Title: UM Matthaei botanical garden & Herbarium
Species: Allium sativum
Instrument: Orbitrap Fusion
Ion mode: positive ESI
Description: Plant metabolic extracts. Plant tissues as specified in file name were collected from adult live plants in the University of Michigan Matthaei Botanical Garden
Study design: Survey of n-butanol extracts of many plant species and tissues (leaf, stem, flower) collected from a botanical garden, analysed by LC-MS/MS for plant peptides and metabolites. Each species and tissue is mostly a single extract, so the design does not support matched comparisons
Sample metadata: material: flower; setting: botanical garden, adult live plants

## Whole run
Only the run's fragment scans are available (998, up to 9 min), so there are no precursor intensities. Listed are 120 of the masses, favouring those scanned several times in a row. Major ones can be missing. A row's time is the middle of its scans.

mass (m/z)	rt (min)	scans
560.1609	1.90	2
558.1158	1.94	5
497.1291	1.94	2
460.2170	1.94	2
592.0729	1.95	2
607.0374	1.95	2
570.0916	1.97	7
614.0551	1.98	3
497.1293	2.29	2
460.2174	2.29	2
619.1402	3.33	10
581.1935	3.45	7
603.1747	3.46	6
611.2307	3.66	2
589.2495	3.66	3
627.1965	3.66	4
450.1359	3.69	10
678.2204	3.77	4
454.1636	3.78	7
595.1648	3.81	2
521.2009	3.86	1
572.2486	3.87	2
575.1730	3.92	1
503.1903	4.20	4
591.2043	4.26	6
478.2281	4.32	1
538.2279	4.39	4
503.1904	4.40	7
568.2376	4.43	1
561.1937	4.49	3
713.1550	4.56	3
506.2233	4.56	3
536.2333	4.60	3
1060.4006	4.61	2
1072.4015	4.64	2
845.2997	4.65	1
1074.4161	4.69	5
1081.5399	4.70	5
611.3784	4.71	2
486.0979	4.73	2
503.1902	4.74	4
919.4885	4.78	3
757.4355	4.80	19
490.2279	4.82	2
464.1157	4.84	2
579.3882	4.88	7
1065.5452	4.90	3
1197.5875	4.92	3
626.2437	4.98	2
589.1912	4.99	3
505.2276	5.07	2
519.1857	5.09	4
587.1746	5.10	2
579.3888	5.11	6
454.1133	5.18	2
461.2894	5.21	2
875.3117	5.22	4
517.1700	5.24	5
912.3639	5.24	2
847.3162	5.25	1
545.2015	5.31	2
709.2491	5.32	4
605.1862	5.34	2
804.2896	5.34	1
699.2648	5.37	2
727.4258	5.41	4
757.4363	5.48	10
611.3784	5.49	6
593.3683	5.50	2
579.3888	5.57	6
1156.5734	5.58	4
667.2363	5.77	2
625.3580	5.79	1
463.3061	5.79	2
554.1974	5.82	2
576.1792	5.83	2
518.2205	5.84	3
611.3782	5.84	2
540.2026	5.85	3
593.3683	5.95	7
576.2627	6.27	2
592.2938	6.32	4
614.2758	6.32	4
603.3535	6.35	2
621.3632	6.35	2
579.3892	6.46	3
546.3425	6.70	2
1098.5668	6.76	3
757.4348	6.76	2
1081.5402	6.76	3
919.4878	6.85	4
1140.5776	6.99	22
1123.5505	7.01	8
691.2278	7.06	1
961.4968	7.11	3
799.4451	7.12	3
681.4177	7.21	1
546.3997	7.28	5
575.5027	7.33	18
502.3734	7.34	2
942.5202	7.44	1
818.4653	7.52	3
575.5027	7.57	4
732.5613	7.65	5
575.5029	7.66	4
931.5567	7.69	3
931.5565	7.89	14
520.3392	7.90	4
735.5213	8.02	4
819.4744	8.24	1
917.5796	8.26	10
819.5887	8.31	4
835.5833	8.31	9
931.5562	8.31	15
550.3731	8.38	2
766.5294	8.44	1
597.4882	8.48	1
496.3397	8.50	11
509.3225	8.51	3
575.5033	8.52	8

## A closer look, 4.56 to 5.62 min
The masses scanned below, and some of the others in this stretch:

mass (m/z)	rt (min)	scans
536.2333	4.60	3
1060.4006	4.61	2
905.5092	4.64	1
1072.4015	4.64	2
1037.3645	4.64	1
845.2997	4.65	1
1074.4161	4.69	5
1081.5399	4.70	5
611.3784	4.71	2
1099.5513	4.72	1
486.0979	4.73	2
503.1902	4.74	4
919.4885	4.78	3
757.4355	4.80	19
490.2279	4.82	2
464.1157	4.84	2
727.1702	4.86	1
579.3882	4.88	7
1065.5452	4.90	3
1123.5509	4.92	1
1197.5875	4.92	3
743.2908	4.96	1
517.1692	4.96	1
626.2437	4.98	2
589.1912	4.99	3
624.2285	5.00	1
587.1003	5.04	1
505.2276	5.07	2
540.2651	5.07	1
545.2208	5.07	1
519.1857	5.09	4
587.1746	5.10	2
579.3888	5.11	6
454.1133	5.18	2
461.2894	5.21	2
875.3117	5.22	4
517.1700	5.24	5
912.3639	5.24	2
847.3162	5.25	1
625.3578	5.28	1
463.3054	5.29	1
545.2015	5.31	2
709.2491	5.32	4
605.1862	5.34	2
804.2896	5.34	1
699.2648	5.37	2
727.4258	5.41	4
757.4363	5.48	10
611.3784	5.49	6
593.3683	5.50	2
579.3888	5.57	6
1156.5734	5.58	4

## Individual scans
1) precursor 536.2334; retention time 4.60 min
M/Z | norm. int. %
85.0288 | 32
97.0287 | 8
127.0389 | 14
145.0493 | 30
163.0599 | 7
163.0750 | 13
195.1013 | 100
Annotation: [M+NH4]+ of C23H34O13; a weak lead is C=CCc1cc(OC)c(OC2OC(COC3OC(CO)C(O)C(O)C3O)C(O)C(O)C2O)c(OC)c1 or something close to it.
Annotated peaks:
85.0288 = C4H5O2+
97.0287 = C5H5O2+
127.0389 = C6H7O3+
145.0493 = C6H9O4+
163.0599 = C6H11O5+
163.0750 = C10H11O2+
195.1013 = C11H15O3+
Candidates for C23H34O13 [M+NH4]+, with the chance of each:
C=CCc1cc(OC)c(OC2OC(COC3OC(CO)C(O)C(O)C3O)C(O)C(O)C2O)c(OC)c1 (0.23)
not listed (0.77)

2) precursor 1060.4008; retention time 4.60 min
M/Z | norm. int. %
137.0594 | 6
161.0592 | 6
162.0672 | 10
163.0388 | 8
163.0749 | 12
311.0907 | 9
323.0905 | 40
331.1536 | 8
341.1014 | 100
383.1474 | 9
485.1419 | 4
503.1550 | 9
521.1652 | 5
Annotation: Ion C48H66N7O16S2+, likely [2M+NH4]+ of C24H31N3O8S; structure open. This ion alone may not settle the call.
Annotated peaks:
161.0592 = C10H9O2+
163.0749 = C10H11O2+

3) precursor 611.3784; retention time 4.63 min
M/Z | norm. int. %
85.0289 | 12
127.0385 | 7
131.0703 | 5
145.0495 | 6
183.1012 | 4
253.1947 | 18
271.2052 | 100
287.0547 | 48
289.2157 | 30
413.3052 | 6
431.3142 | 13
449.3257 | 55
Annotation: Ion C33H55O10+, likely [M+H]+ of C33H54O10; structure open. Likely class: Steroids and steroid derivatives.
Annotated peaks:
85.0289 = C4H5O2+
127.0385 = C6H7O3+
131.0703 = C6H11O3+
145.0495 = C6H9O4+
183.1012 = C10H15O3+
253.1947 = C19H25+
271.2052 = C19H27O+
287.0547 = C15H11O6+
289.2157 = C19H29O2+
413.3052 = C27H41O3+
431.3142 = C27H43O4+
449.3257 = C27H45O5+

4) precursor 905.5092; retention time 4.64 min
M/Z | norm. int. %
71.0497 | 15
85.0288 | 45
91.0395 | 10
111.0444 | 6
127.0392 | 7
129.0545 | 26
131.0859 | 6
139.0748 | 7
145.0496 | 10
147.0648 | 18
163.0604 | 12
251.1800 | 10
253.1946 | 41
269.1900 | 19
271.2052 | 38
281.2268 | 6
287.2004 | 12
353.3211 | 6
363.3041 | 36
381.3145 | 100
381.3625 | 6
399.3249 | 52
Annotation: [M+H]+ of C45H76O18; a weak lead is CC(C)CCC(O)C(C)C1C(OC2OC(CO)C(O)C(O)C2O)CC2C3CC=C4CC(O)CC(OC5OC(CO)C(O)C(O)C5OC5OC(C)C(O)C(O)C5O)C4(C)C3CCC21C or something close to it. Likely class: Steroids and steroid derivatives.
Annotated peaks:
71.0497 = C4H7O+
85.0288 = C4H5O2+
91.0395 = C3H7O3+
111.0444 = C6H7O2+
127.0392 = C6H7O3+
129.0545 = C6H9O3+
131.0859 = C10H11+
139.0748 = C8H11O2+
145.0496 = C6H9O4+
147.0648 = C6H11O4+
163.0604 = C6H11O5+
251.1800 = C19H23+
253.1946 = C19H25+
269.1900 = C19H25O+
271.2052 = C19H27O+
281.2268 = C21H29+
287.2004 = C19H27O2+
353.3211 = C26H41+
363.3041 = C27H39+
381.3145 = C27H41O+
399.3249 = C27H43O2+

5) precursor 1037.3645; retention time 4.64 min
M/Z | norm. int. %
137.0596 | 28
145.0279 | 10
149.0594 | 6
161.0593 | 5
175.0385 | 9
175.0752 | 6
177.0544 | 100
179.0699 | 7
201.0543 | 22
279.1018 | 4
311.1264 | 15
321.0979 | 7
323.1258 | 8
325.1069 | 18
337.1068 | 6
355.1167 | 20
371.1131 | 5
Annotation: Ion formula probably C52H61O22+. Likely class: Lignan glycosides.
Annotated peaks:
137.0596 = C8H9O2+
145.0279 = C9H5O2+
149.0594 = C9H9O2+
161.0593 = C10H9O2+
175.0385 = C10H7O3+
175.0752 = C11H11O2+
177.0544 = C10H9O3+
179.0699 = C10H11O3+
201.0543 = C12H9O3+
279.1018 = C18H15O3+
311.1264 = C19H19O4+
321.0979 = C16H17O7+
325.1069 = C19H17O5+
337.1068 = C20H17O5+
355.1167 = C20H19O6+
371.1131 = C20H19O7+

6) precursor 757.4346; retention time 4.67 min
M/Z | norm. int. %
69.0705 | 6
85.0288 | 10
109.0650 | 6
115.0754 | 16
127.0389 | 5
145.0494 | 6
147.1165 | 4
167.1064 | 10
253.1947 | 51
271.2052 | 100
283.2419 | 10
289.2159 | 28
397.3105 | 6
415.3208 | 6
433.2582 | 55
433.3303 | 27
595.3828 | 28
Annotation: Ion C39H65O14+, likely [M+H]+ of C39H64O14; structure open. Likely class: Steroids and steroid derivatives.
Annotated peaks:
69.0705 = C5H9+
85.0288 = C4H5O2+
109.0650 = C7H9O+
115.0754 = C6H11O2+
127.0389 = C6H7O3+
145.0494 = C6H9O4+
147.1165 = C11H15+
167.1064 = C10H15O2+
253.1947 = C19H25+
271.2052 = C19H27O+
283.2419 = C21H31+
289.2159 = C19H29O2+
397.3105 = C27H41O2+
415.3208 = C27H43O3+
433.2582 = C25H37O6+
433.3303 = C27H45O4+
595.3828 = C33H55O9+

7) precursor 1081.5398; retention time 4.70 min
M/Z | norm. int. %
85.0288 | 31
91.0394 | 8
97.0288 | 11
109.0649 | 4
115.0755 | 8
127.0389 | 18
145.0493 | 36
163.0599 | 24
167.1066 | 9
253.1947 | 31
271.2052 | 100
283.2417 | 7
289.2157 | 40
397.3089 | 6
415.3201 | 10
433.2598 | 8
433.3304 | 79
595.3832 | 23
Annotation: [M+H-H2O]+ of C51H86O25; a weak lead is CC(CCC1(O)OC2CC3C4CCC5CC(OC6OC(CO)C(OC7OC(CO)C(O)C(O)C7OC7OC(CO)C(O)C(O)C7O)C(O)C6O)C(O)CC5(C)C4CCC3(C)C2C1C)COC1OC(CO)C(O)C(O)C1O or something close to it. Likely class: Steroids and steroid derivatives.
Annotated peaks:
85.0288 = C4H5O2+
91.0394 = C3H7O3+
97.0288 = C5H5O2+
109.0649 = C7H9O+
115.0755 = C6H11O2+
127.0389 = C6H7O3+
145.0493 = C6H9O4+
163.0599 = C6H11O5+
167.1066 = C10H15O2+
253.1947 = C19H25+
271.2052 = C19H27O+
283.2417 = C21H31+
289.2157 = C19H29O2+
397.3089 = C27H41O2+
415.3201 = C27H43O3+
433.2598 = C25H37O6+
433.3304 = C27H45O4+
595.3832 = C33H55O9+

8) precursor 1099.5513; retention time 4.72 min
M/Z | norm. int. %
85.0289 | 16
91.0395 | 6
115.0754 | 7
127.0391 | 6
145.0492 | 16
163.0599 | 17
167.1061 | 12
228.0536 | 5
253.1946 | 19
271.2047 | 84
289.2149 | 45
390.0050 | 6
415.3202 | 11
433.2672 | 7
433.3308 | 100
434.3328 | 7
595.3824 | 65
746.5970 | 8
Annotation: Comes out with scan 7, and the two masses fit one molecule, C51H86O25, as [M+H-H2O]+ there and [M+H]+ here. So this ion is probably C51H87O25+.
Annotated peaks:
85.0289 = C4H5O2+
91.0395 = C3H7O3+
115.0754 = C6H11O2+
127.0391 = C6H7O3+
145.0492 = C6H9O4+
163.0599 = C6H11O5+
167.1061 = C10H15O2+
253.1946 = C19H25+
271.2047 = C19H27O+
289.2149 = C19H29O2+
415.3202 = C27H43O3+
433.3308 = C27H45O4+
Candidates for C51H86O25 [M+H]+, with the chance of each:
CC(CCC1(O)OC2CC3C4CC(O)C5CC(OC6OC(CO)C(OC7OC(CO)C(O)C(O)C7OC7OC(CO)C(O)C(O)C7O)C(O)C6O)CCC5(C)C4CCC3(C)C2C1C)COC1OC(CO)C(O)C(O)C1O (0.19)
CC(CCC1(O)OC2CC3C4CCC5CC(OC6OC(CO)C(OC7OC(CO)C(O)C(O)C7OC7OC(CO)C(O)C(O)C7O)C(O)C6O)C(O)CC5(C)C4CCC3(C)C2C1C)COC1OC(CO)C(O)C(O)C1O (0.04)
CC(CCC1(O)OC2CC3C4CCC5CC(OC6OC(CO)C(OC7OC(CO)C(O)C(O)C7O)C(O)C6OC6OC(CO)C(O)C(O)C6O)CCC5(C)C4CC(O)C3(C)C2C1C)COC1OC(CO)C(O)C(O)C1O (0.04)
not listed (0.73)

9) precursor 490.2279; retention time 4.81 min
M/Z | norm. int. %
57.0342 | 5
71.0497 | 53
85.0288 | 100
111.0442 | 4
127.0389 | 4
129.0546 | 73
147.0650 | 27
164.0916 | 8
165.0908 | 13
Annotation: [M+NH4]+ of C22H32O11; a weak lead is Eugenol rutinoside, C=CCc1ccc(OC2OC(COC3OC(C)C(O)C(O)C3O)C(O)C(O)C2O)c(OC)c1 or something close to it.
Annotated peaks:
57.0342 = C3H5O+
71.0497 = C4H7O+
85.0288 = C4H5O2+
111.0442 = C6H7O2+
127.0389 = C6H7O3+
129.0546 = C6H9O3+
147.0650 = C6H11O4+
164.0916 = C6H14NO4+
165.0908 = C10H13O2+
Candidates for C22H32O11 [M+NH4]+, with the chance of each:
Eugenol rutinoside, C=CCc1ccc(OC2OC(COC3OC(C)C(O)C(O)C3O)C(O)C(O)C2O)c(OC)c1 (0.35)
not listed (0.65)

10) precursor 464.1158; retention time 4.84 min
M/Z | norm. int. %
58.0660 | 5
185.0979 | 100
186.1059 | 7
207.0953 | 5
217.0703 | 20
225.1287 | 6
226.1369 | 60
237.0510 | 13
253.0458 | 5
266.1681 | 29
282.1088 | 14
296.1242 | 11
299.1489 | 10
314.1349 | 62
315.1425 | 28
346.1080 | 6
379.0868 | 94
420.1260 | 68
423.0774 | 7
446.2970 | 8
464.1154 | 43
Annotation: Mass differences fit CO2 to 420.1260. Ranked ion formulas (unconfirmed): C17H26N3O8S2+, score 0.12. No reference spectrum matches.

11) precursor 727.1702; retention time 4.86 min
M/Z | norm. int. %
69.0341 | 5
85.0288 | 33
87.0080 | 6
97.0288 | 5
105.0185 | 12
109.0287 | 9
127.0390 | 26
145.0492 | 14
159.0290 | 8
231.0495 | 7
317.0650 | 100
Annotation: Composition C31H35O20+; not identified further. Likely class: Flavonoids.
Annotated peaks:
69.0341 = C4H5O+
85.0288 = C4H5O2+
87.0080 = C3H3O3+
97.0288 = C5H5O2+
105.0185 = C3H5O4+
109.0287 = C6H5O2+
127.0390 = C6H7O3+
145.0492 = C6H9O4+
159.0290 = C6H7O5+
231.0495 = C9H11O7+
317.0650 = C16H13O7+

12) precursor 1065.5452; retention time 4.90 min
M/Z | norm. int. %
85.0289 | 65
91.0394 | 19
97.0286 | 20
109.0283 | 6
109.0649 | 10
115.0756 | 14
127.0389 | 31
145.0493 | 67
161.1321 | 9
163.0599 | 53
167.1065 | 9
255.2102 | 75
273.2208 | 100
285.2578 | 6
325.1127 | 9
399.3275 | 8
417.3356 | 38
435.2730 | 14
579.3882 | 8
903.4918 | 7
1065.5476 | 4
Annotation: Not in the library, but it fragments like Shatavarin I (CC(CCC1(O)OC2CC3C4CCC5CC(OC6OC(CO)C(OC7OC(C)C(O)C(O)C7O)C(O)C6OC6OC(CO)C(O)C(O)C6O)CCC5(C)C4CCC3(C)C2C1C)COC1OC(CO)C(O)C(O)C1O) offset by -2.0157 = -H2. Ion C51H85O23+, neutral C51H84O23. Treat the relationship as a lead only.
Annotated peaks:
85.0289 = C4H5O2+
91.0394 = C3H7O3+
97.0286 = C5H5O2+
109.0283 = C6H5O2+
109.0649 = C7H9O+
115.0756 = C6H11O2+
127.0389 = C6H7O3+
145.0493 = C6H9O4+
161.1321 = C12H17+
163.0599 = C6H11O5+
167.1065 = C10H15O2+
255.2102 = C19H27+
273.2208 = C19H29O+
285.2578 = C21H33+
399.3275 = C27H43O2+
417.3356 = C27H45O3+
1065.5476 = C51H85O23+ (precursor)

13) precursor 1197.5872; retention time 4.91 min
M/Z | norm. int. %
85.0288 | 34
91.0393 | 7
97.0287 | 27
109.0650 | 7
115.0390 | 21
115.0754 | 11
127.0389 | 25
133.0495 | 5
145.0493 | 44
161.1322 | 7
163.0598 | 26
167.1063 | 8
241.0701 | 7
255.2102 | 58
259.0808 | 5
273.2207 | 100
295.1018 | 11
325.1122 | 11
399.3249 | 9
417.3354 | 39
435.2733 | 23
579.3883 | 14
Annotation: [M+H]+ of C56H92O27; a weak lead is CC1CCC2(OC1)OC1CC3C4CCC5CC(OC6OC(CO)C(OC7OC(CO)C(O)C(OC8OC(CO)C(O)C(OC9OCC(O)C(O)C9O)C8O)C7OC7OC(CO)C(O)C(O)C7O)C(O)C6O)CCC5(C)C4CCC3(C)C1C2C or something close to it. Likely class: Steroids and steroid derivatives.
Annotated peaks:
85.0288 = C4H5O2+
91.0393 = C3H7O3+
97.0287 = C5H5O2+
109.0650 = C7H9O+
115.0390 = C5H7O3+
115.0754 = C6H11O2+
127.0389 = C6H7O3+
133.0495 = C5H9O4+
145.0493 = C6H9O4+
161.1322 = C12H17+
163.0598 = C6H11O5+
167.1063 = C10H15O2+
241.0701 = C11H13O6+
255.2102 = C19H27+
259.0808 = C11H15O7+
273.2207 = C19H29O+
295.1018 = C11H19O9+
325.1122 = C12H21O10+
399.3249 = C27H43O2+
417.3354 = C27H45O3+
435.2733 = C25H39O6+

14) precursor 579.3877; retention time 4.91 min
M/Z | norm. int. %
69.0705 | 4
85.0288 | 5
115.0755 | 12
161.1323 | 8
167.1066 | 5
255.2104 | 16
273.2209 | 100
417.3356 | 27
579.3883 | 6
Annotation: [M+H]+ of C33H54O8; a weak lead is Timosaponin a1, CC1CCC2(OC1)OC1CC3C4CCC5CC(OC6OC(CO)C(O)C(O)C6O)CCC5(C)C4CCC3(C)C1C2C or something close to it.
Annotated peaks:
69.0705 = C5H9+
85.0288 = C4H5O2+
115.0755 = C6H11O2+
161.1323 = C12H17+
167.1066 = C10H15O2+
255.2104 = C19H27+
273.2209 = C19H29O+
417.3356 = C27H45O3+
579.3883 = C33H55O8+ (precursor)

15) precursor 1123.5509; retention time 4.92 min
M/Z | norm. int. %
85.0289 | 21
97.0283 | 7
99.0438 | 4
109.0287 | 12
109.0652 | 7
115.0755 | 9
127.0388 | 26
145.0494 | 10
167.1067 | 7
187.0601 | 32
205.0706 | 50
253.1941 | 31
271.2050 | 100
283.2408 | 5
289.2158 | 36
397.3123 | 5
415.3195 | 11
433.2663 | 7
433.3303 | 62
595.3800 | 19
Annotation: Ion C53H87O25+, likely [M+H]+ of C53H86O25; structure open. Likely class: Steroids and steroid derivatives.
Annotated peaks:
85.0289 = C4H5O2+
97.0283 = C5H5O2+
99.0438 = C5H7O2+
109.0287 = C6H5O2+
109.0652 = C7H9O+
115.0755 = C6H11O2+
127.0388 = C6H7O3+
145.0494 = C6H9O4+
167.1067 = C10H15O2+
187.0601 = C8H11O5+
205.0706 = C8H13O6+
253.1941 = C19H25+
271.2050 = C19H27O+
283.2408 = C21H31+
289.2158 = C19H29O2+
415.3195 = C27H43O3+
433.3303 = C27H45O4+

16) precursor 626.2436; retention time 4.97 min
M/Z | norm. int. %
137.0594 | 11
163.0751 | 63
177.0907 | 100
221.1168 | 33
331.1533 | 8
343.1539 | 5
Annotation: Ion C29H40NO14+, likely [M+NH4]+ of C29H36O14; structure open.
Annotated peaks:
137.0594 = C8H9O2+
163.0751 = C10H11O2+
177.0907 = C11H13O2+
221.1168 = C13H17O3+
331.1533 = C19H23O5+
343.1539 = C20H23O5+
Candidates for C29H36O14 [M+NH4]+, with the chance of each:
COc1cc(C2Oc3c(OC)cc(CCCO)cc3C2COC2OC(COC(=O)CC(=O)O)C(O)C(O)C2O)ccc1O (in silico) (0.19)
not listed (0.81)

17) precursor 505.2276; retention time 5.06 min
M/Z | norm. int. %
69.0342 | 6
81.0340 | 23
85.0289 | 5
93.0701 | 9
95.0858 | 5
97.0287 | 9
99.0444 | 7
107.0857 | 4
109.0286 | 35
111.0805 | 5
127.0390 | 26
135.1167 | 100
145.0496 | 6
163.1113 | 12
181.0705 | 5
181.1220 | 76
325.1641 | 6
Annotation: Composition C23H37O12+; not identified further.
Annotated peaks:
69.0342 = C4H5O+
81.0340 = C5H5O+
85.0289 = C4H5O2+
93.0701 = C7H9+
95.0858 = C7H11+
97.0287 = C5H5O2+
99.0444 = C5H7O2+
107.0857 = C8H11+
109.0286 = C6H5O2+
111.0805 = C7H11O+
127.0390 = C6H7O3+
135.1167 = C10H15+
145.0496 = C6H9O4+
163.1113 = C11H15O+
181.0705 = C6H13O6+
181.1220 = C11H17O2+
325.1641 = C17H25O6+

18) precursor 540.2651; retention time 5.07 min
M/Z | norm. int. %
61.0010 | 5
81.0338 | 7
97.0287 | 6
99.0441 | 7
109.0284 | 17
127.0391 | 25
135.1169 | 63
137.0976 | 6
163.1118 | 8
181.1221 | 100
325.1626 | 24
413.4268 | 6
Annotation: Ion C23H42NO13+, likely [M+NH4]+ of C23H38O13; structure open.
Annotated peaks:
81.0338 = C5H5O+
97.0287 = C5H5O2+
99.0441 = C5H7O2+
109.0284 = C6H5O2+
127.0391 = C6H7O3+
135.1169 = C10H15+
163.1118 = C11H15O+
181.1221 = C11H17O2+

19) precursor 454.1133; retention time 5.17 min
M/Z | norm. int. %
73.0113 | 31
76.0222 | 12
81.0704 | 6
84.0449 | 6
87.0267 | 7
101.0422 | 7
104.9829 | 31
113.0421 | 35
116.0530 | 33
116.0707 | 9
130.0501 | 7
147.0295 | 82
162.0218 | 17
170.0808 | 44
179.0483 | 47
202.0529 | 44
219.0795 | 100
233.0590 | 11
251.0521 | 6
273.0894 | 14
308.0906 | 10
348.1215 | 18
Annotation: Low-mass fragments fit 130.0501 C5H8NO3+, 116.0707 C5H10NO2+, 84.0449 C4H6NO+, 81.0704 C6H9+. Ranked ion formulas (unconfirmed): C24H24NO4S2+, score 0.41. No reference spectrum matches.

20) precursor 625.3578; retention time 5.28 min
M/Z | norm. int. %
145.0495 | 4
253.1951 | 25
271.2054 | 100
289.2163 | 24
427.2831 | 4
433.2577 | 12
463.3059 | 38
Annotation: Ion C33H53O11+, likely [M+H]+ of C33H52O11; structure open. Likely class: Steroids and steroid derivatives.
Annotated peaks:
145.0495 = C6H9O4+
253.1951 = C19H25+
271.2054 = C19H27O+
289.2163 = C19H29O2+
427.2831 = C27H39O4+
433.2577 = C25H37O6+
463.3059 = C27H43O6+

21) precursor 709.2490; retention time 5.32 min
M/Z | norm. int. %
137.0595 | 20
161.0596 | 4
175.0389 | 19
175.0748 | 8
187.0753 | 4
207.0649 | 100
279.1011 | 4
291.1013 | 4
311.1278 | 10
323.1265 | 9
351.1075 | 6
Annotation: Composition C37H41O14+; not identified further. Likely class: 2-arylbenzofuran flavonoids.
Annotated peaks:
137.0595 = C8H9O2+
161.0596 = C10H9O2+
175.0389 = C10H7O3+
175.0748 = C11H11O2+
187.0753 = C12H11O2+
207.0649 = C11H11O4+
279.1011 = C18H15O3+
291.1013 = C19H15O3+
311.1278 = C19H19O4+
323.1265 = C20H19O4+
351.1075 = C17H19O8+

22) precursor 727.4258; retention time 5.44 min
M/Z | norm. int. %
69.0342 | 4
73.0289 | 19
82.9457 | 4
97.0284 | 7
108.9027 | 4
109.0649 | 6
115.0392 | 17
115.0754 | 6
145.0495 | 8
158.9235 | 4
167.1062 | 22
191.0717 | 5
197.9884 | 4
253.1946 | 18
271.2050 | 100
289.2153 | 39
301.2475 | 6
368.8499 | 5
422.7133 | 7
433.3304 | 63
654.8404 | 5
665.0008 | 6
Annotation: Ion C38H63O13+, likely [M+H]+ of C38H62O13; structure open. Likely class: Steroids and steroid derivatives.
Annotated peaks:
69.0342 = C4H5O+
73.0289 = C3H5O2+
97.0284 = C5H5O2+
109.0649 = C7H9O+
115.0392 = C5H7O3+
115.0754 = C6H11O2+
145.0495 = C6H9O4+
167.1062 = C10H15O2+
253.1946 = C19H25+
271.2050 = C19H27O+
289.2153 = C19H29O2+
433.3304 = C27H45O4+
Candidates for C38H62O13 [M+H]+, with the chance of each:
CC1CCC2(OC1)OC1CC3C4CCC5CC(OC6OC(COC7OCC(O)C(O)C7O)C(O)C(O)C6O)C(O)CC5(C)C4CCC3(C)C1C2C (0.09)
CC1CCC2(OC1)OC1CC3C4CC(OC5OC(COC6OCC(O)C(O)C6O)C(O)C(O)C5O)C5CC(O)CCC5(C)C4CCC3(C)C1C2C (in silico) (0.04)
not listed (0.87)

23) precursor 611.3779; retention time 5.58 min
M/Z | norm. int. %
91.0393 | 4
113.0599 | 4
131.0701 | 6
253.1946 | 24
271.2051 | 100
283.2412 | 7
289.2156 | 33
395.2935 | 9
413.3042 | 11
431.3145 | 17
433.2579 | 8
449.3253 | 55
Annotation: Level 3: related to the [M+H]+ ion of (1beta,3beta,9xi,11alpha,14xi)-1,3,11-Trihydroxyfurosta-5,20(22),25-trien-27-yl beta-D-glucopyranoside, C=C(CCC1=C(C)C2C(CC3C4CC=C5CC(O)CC(O)C5(C)C4C(O)CC32C)O1)COC1OC(CO)C(O)C(O)C1O, with +H4 (+4.0313 Da). That gives C33H54O10 ([M+H]+). Treat the relationship as a lead only.
Annotated peaks:
113.0599 = C6H9O2+
131.0701 = C6H11O3+
253.1946 = C19H25+
271.2051 = C19H27O+
283.2412 = C21H31+
289.2156 = C19H29O2+
413.3042 = C27H41O3+
431.3145 = C27H43O4+
449.3253 = C27H45O5+

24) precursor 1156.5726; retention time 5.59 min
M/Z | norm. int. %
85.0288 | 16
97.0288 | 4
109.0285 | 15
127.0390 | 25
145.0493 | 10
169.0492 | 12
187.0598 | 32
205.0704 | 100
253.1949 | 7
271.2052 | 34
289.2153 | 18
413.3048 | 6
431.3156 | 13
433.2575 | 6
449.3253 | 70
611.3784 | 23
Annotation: Ion formula probably C53H90NO26+. This ion alone may not settle the call.
Annotated peaks:
85.0288 = C4H5O2+
97.0288 = C5H5O2+
109.0285 = C6H5O2+
127.0390 = C6H7O3+
145.0493 = C6H9O4+
169.0492 = C8H9O4+
187.0598 = C8H11O5+
205.0704 = C8H13O6+
253.1949 = C19H25+
271.2052 = C19H27O+
289.2153 = C19H29O2+
413.3048 = C27H41O3+
431.3156 = C27H43O4+
433.2575 = C25H37O6+
449.3253 = C27H45O5+

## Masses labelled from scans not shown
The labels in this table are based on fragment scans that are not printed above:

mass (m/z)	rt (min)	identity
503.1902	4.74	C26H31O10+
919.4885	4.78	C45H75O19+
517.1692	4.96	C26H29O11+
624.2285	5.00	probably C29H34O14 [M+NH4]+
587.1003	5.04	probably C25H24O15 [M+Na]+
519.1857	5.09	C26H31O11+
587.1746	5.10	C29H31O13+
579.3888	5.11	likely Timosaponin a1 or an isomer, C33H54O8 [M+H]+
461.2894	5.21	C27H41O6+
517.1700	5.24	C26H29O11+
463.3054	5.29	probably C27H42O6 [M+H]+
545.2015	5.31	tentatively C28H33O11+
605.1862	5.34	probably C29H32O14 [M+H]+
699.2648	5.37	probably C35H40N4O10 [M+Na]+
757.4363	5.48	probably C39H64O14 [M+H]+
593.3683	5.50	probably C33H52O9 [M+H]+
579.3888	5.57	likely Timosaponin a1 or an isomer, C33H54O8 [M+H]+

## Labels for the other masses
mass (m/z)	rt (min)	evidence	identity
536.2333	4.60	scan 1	tentatively C=CCc1cc(OC)c(OC2OC(COC3OC(CO)C(O)C(O)C3O)C(O)C(O)C2O)c(OC)c1 or an isomer, C23H34O13 [M+NH4]+
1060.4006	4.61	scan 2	probably C24H31N3O8S [2M+NH4]+
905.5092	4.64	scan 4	tentatively CC(C)CCC(O)C(C)C1C(OC2OC(CO)C(O)C(O)C2O)CC2C3CC=C4CC(O)CC(OC5OC(CO)C(O)C(O)C5OC5OC(C)C(O)C(O)C5O)C4(C)C3CCC21C or an isomer, C45H76O18 [M+H]+
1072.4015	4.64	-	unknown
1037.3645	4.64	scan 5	tentatively C52H61O22+
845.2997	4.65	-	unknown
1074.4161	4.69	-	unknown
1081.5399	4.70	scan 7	tentatively CC(CCC1(O)OC2CC3C4CCC5CC(OC6OC(CO)C(OC7OC(CO)C(O)C(O)C7OC7OC(CO)C(O)C(O)C7O)C(O)C6O)C(O)CC5(C)C4CCC3(C)C2C1C)COC1OC(CO)C(O)C(O)C1O or an isomer, C51H86O25 [M+H-H2O]+
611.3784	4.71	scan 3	probably C33H54O10 [M+H]+
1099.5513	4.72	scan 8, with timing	probably [M+H]+ of the molecule that gives 1081.5399 (C51H86O25)
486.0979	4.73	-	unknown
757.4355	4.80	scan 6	probably C39H64O14 [M+H]+
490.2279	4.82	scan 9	tentatively Eugenol rutinoside or an isomer, C22H32O11 [M+NH4]+
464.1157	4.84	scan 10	unknown
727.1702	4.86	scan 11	C31H35O20+
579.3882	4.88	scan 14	tentatively Timosaponin a1 or an isomer, C33H54O8 [M+H]+
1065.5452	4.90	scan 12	C51H85O23+
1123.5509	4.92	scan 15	probably C53H86O25 [M+H]+
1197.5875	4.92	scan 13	tentatively CC1CCC2(OC1)OC1CC3C4CCC5CC(OC6OC(CO)C(OC7OC(CO)C(O)C(OC8OC(CO)C(O)C(OC9OCC(O)C(O)C9O)C8O)C7OC7OC(CO)C(O)C(O)C7O)C(O)C6O)CCC5(C)C4CCC3(C)C1C2C or an isomer, C56H92O27 [M+H]+
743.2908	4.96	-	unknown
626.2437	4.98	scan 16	probably C29H36O14 [M+NH4]+
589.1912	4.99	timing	probably [M+H-H2O]+ of the molecule that gives 624.2285 (C29H34O14)
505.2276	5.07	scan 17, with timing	probably [M+H-H2O]+ of the molecule that gives 540.2651 (C23H38O13)
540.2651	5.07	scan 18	probably C23H38O13 [M+NH4]+
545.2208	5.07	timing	probably [M+Na]+ of the molecule that gives 540.2651 (C23H38O13)
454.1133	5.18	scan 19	unknown
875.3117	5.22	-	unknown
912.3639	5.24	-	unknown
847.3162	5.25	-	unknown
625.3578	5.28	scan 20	probably C33H52O11 [M+H]+
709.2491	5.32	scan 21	C37H41O14+
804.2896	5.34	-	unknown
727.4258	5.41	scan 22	probably C38H62O13 [M+H]+
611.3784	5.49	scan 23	probably C33H54O10 [M+H]+
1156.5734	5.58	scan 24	tentatively C53H90NO26+

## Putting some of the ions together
- At 4.70 min, 2 masses probably come from one molecule, tentatively CC(CCC1(O)OC2CC3C4CCC5CC(OC6OC(CO)C(OC7OC(CO)C(O)C(O)C7OC7OC(CO)C(O)C(O)C7O)C(O)C6O)C(O)CC5(C)C4CCC3(C)C2C1C)COC1OC(CO)C(O)C(O)C1O or an isomer (C51H86O25): 1081.5399 [M+H-H2O]+ and 1099.5513 [M+H]+.
- At 5.00 min, 2 masses probably come from one molecule, C29H34O14: 624.2285 [M+NH4]+ and 589.1912 [M+H-H2O]+.
- At 5.07 min, 3 masses probably come from one molecule, C23H38O13: 540.2651 [M+NH4]+, 545.2208 [M+Na]+ and 505.2276 [M+H-H2O]+.